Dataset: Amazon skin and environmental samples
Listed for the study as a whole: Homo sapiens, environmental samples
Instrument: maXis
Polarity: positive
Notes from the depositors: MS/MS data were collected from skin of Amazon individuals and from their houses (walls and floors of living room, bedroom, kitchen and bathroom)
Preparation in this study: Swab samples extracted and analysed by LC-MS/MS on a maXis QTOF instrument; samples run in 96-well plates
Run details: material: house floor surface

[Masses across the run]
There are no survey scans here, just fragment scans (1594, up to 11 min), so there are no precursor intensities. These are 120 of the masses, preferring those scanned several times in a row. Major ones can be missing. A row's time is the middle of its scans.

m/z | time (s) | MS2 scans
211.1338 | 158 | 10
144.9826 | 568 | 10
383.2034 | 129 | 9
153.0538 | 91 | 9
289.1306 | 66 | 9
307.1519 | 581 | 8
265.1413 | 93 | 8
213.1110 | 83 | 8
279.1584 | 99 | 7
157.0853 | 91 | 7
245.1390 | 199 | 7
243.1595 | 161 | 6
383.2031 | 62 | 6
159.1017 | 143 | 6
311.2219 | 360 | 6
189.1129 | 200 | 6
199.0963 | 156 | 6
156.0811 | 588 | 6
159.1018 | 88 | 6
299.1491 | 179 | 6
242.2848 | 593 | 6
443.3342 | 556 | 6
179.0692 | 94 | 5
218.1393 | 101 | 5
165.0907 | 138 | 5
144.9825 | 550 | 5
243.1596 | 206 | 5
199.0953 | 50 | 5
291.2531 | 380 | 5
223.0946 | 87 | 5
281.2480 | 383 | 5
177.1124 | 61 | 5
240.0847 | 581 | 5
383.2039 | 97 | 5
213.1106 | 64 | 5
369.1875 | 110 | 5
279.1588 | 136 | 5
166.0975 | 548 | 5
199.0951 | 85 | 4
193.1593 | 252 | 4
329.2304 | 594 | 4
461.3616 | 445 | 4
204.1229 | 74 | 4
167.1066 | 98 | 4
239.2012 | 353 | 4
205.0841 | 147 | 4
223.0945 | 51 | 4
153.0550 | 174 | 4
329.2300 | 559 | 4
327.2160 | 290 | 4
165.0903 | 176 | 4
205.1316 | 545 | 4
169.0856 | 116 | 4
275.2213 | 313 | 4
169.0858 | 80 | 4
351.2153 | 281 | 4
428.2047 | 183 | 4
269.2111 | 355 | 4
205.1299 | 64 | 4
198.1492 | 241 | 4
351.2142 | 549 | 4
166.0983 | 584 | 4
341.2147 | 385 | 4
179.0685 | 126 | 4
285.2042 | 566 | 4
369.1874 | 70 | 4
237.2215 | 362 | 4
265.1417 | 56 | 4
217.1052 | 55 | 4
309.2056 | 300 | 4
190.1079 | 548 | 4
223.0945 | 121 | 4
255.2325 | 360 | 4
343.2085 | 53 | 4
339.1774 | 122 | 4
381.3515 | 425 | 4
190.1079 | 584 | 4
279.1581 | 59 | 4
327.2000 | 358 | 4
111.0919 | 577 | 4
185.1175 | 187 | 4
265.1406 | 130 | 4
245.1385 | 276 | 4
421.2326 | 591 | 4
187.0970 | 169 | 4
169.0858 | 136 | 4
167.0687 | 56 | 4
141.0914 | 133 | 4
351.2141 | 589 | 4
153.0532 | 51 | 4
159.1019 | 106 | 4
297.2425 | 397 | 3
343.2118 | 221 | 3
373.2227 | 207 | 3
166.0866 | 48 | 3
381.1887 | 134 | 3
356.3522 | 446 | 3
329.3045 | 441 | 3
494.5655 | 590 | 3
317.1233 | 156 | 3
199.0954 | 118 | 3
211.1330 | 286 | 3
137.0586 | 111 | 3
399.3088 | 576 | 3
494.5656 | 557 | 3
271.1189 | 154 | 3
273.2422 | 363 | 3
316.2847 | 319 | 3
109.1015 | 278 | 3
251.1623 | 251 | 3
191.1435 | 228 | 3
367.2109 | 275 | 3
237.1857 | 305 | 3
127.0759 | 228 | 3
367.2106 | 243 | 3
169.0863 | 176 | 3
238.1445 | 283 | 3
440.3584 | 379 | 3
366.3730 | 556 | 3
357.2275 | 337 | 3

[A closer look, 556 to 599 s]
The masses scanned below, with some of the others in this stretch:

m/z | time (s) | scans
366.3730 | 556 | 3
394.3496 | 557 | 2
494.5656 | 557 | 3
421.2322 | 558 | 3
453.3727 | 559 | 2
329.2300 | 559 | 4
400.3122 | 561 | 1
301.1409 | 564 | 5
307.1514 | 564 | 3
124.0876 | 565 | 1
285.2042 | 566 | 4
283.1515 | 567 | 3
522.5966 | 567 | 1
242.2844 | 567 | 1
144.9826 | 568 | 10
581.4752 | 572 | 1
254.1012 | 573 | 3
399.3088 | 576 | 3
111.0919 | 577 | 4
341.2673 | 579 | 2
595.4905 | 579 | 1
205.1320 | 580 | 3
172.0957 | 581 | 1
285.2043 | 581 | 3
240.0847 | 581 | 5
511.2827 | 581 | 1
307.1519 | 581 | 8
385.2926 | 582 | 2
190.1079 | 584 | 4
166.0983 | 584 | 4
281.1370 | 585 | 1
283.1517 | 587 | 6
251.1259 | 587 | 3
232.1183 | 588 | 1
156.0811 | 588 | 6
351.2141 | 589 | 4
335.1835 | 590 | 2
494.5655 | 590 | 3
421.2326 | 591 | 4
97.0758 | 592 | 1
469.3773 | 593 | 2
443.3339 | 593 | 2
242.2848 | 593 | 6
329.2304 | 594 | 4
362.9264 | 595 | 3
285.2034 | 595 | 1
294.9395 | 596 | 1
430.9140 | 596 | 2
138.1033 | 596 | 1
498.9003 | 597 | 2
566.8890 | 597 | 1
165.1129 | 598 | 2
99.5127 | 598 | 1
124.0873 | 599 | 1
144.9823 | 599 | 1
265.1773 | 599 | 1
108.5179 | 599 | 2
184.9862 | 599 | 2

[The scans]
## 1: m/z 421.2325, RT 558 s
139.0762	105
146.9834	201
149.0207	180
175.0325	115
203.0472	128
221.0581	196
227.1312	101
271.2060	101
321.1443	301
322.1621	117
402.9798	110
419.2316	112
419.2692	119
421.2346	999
Tentatively Tri(butoxyethyl)phosphate, CCCCOCCOP(=O)(OCCOCCCC)OCCOCCCC (C18H39O7P, [M+Na]+).

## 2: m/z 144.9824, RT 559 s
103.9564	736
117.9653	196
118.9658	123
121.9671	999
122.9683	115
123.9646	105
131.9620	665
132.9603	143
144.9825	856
Reads as iron adduct ion (FeC3H7NO2+).

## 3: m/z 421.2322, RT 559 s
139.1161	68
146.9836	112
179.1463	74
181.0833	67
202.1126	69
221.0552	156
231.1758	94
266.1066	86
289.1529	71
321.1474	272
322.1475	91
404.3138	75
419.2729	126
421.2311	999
Tentative composition C18H39NaO7P+.

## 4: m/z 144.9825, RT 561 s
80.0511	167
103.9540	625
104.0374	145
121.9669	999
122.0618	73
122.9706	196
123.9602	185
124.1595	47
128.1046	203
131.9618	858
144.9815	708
Reads as inorganic or metal-containing ion.

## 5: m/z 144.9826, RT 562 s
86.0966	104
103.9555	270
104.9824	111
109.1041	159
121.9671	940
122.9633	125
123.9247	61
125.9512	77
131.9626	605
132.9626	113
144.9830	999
Reads as iron adduct ion (FeC3H7NO2+).

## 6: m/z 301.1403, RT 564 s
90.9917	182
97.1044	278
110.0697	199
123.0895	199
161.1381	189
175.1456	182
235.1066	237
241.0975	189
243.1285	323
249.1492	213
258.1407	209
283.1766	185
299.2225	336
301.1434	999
Tentative composition C16H22NaO4+. This scan alone may not settle the call. Much of the strong signal is not assigned to this ion.

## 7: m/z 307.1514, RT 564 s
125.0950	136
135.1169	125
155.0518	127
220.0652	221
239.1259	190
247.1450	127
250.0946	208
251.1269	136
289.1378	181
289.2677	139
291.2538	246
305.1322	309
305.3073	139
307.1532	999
Tentative composition C15H24NaO5+. The call may need more than this one scan.

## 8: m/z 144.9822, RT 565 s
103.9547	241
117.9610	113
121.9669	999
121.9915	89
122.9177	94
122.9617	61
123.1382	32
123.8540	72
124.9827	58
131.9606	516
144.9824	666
Reads as inorganic or metal-containing ion.

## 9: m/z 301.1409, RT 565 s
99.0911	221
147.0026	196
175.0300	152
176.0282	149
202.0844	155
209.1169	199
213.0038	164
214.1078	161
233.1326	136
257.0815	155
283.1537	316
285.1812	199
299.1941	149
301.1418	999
Tentative composition C16H22NaO4+. This scan alone may not settle the call. Much of the strong signal is not assigned to this ion.

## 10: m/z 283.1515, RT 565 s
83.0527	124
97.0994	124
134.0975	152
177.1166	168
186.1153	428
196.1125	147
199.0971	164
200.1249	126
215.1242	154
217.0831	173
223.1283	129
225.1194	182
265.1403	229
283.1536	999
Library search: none. No confident formula. Losses from the precursor: H2O to 265.1403.

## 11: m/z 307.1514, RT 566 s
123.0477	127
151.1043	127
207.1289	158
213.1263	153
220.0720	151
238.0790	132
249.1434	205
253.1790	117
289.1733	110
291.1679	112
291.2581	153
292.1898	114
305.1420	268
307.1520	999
Tentative composition C15H24NaO5+. The call may need more than this one scan.

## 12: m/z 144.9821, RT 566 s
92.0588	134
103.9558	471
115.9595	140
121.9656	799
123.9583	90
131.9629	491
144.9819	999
Reads as inorganic or metal-containing ion.

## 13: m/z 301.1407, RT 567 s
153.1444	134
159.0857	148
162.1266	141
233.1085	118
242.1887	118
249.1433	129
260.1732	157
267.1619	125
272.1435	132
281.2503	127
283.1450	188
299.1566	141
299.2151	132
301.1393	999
Tentative composition C16H22NaO4+. This scan alone may not settle the call. Much of the strong signal is not assigned to this ion.

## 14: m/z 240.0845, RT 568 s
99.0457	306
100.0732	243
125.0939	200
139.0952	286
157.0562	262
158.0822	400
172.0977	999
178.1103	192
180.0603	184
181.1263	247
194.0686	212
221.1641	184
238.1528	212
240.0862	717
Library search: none. No confident formula. Fragments with one fitting formula: 172.0977 C8H14NO3+, 158.0822 C7H12NO3+.

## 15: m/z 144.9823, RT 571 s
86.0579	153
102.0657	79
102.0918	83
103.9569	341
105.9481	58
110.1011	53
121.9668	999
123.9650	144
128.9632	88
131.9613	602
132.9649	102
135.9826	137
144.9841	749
Reads as inorganic or metal-containing ion.

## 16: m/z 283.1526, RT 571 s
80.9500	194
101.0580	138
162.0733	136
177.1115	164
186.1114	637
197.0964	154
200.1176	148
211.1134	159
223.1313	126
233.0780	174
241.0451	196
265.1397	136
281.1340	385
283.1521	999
Tentative composition C15H23O5+. The call may need more than this one scan.

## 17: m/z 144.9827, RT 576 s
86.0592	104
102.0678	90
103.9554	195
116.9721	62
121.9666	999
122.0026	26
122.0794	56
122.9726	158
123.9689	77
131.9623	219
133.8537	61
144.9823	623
Reads as inorganic or metal-containing ion.

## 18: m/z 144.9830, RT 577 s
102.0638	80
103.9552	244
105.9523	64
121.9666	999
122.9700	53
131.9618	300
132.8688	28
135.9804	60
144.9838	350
Reads as iron adduct ion (FeC3H7NO2+).

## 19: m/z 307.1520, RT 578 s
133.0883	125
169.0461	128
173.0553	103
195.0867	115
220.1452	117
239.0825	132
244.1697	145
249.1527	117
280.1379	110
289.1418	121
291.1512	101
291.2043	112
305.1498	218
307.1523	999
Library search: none. No confident formula. Losses from the precursor: H2O to 289.1418.

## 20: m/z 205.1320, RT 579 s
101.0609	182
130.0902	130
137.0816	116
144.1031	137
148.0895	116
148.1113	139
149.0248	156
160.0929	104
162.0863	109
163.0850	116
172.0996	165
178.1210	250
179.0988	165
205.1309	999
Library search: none. No confident formula. Losses from the precursor: HCN to 178.1210, C3H6 to 163.0850.

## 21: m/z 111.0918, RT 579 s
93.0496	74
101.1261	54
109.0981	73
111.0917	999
Tentative composition C6H11N2+.

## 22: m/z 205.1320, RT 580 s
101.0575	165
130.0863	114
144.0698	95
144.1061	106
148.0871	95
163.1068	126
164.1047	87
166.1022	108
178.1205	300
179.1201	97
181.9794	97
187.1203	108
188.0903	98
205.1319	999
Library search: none. No confident formula. Losses from the precursor: H2O to 187.1203, HCN to 178.1205.

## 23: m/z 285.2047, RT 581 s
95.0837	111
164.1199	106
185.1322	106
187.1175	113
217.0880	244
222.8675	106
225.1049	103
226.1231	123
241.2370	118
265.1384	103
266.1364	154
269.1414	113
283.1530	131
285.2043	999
Tentative composition C16H29O4+. The call may need more than this one scan.

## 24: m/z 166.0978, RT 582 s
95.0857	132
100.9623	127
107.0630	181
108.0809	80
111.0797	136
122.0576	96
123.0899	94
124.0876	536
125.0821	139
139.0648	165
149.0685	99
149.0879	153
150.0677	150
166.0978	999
Tentative composition C8H12N3O+.

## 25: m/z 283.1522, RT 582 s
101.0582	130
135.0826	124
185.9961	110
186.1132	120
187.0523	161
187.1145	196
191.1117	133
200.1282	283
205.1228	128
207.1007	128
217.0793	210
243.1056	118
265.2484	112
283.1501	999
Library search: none. No confident formula.

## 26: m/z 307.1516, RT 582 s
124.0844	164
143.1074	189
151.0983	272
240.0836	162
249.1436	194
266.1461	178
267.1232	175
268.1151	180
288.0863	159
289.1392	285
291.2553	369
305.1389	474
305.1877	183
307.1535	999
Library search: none. No confident formula. Losses from the precursor: H2O to 289.1392. Fragments with one fitting formula: 143.1074 C8H15O2+.

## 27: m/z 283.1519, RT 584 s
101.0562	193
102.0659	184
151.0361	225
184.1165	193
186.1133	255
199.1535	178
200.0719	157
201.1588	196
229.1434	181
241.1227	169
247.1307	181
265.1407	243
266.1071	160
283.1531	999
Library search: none. No confident formula. Losses from the precursor: H2O to 265.1407, 2 H2O to 247.1307. Fragments with one fitting formula: 102.0659 C3H8N3O+.

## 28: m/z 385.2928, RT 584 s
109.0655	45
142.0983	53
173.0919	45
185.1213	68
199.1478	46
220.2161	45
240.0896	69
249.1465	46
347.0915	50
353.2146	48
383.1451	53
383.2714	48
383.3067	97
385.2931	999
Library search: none. No confident formula. Fragments with one fitting formula: 173.0919 C7H13N2O3+, 109.0655 C7H9O+.

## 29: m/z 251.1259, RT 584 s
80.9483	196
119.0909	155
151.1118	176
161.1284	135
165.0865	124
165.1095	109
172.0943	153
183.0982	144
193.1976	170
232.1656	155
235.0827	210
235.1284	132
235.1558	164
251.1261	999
Tentative composition C12H20NaO4+. This scan alone may not settle the call.

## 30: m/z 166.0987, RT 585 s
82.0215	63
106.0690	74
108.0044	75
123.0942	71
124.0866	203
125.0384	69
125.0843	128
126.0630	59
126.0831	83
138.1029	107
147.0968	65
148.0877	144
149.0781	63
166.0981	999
Tentative composition C8H12N3O+. This scan alone may not settle the call.

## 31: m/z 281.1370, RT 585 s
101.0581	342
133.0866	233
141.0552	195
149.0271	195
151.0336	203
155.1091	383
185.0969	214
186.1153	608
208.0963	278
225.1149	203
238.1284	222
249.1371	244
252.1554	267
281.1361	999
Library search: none. No confident formula. Fragments with one fitting formula: 141.0552 C7H9O3+, 133.0866 C6H13O3+. Often a marker: 133.0866 (polyethylene glycol unit); isomers are possible.

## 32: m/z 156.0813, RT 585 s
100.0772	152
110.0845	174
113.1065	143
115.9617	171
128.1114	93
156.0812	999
Tentative composition C11H10N+. This scan alone may not settle the call.

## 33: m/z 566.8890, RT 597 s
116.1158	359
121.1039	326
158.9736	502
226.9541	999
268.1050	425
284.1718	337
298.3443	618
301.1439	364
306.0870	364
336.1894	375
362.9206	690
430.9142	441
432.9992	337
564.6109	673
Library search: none. No confident formula.

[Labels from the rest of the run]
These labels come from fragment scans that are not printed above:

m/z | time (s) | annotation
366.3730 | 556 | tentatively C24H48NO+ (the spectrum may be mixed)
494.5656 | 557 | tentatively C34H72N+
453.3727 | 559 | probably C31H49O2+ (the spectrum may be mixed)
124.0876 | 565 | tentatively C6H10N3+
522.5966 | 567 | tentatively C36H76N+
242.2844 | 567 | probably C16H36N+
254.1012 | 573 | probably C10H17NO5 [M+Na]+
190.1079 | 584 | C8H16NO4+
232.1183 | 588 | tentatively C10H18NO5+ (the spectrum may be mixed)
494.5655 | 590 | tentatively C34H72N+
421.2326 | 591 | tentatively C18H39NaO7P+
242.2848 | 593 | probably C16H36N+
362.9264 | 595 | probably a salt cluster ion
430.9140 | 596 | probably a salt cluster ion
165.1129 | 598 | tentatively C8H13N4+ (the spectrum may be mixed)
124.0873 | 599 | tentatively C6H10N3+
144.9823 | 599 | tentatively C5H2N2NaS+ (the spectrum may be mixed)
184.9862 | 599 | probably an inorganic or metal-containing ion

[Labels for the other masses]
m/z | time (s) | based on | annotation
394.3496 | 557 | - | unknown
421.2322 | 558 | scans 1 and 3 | tentatively Tri(butoxyethyl)phosphate, C18H39O7P [M+Na]+, usually a lab contaminant
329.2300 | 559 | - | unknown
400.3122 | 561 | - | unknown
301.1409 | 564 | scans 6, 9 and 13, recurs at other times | tentatively C16H22NaO4+ (the spectrum may be mixed) (perhaps background, or a peak's tail)
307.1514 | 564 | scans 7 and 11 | tentatively C15H24NaO5+
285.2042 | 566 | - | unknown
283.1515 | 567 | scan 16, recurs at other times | tentatively C15H23O5+ (perhaps background, or a peak's tail)
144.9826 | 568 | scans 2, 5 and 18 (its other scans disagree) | probably an iron adduct ion
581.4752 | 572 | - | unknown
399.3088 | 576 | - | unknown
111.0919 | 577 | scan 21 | tentatively C6H11N2+
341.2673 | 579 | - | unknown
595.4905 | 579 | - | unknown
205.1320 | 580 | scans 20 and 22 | unknown
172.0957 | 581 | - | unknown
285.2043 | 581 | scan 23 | tentatively C16H29O4+
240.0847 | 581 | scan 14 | unknown
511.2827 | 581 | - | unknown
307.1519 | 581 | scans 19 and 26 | unknown
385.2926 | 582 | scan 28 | unknown
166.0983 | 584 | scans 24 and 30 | tentatively C8H12N3O+
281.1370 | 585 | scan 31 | unknown
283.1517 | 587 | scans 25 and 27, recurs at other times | unknown (perhaps background, or a peak's tail)
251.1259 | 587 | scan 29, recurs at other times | tentatively C12H20NaO4+ (perhaps background, or a peak's tail)
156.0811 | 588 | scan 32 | tentatively C11H10N+
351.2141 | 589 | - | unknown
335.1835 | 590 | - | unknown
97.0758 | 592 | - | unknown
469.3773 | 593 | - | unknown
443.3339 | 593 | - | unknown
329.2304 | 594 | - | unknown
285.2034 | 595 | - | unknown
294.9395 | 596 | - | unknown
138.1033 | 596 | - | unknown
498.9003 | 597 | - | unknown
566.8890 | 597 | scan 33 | unknown
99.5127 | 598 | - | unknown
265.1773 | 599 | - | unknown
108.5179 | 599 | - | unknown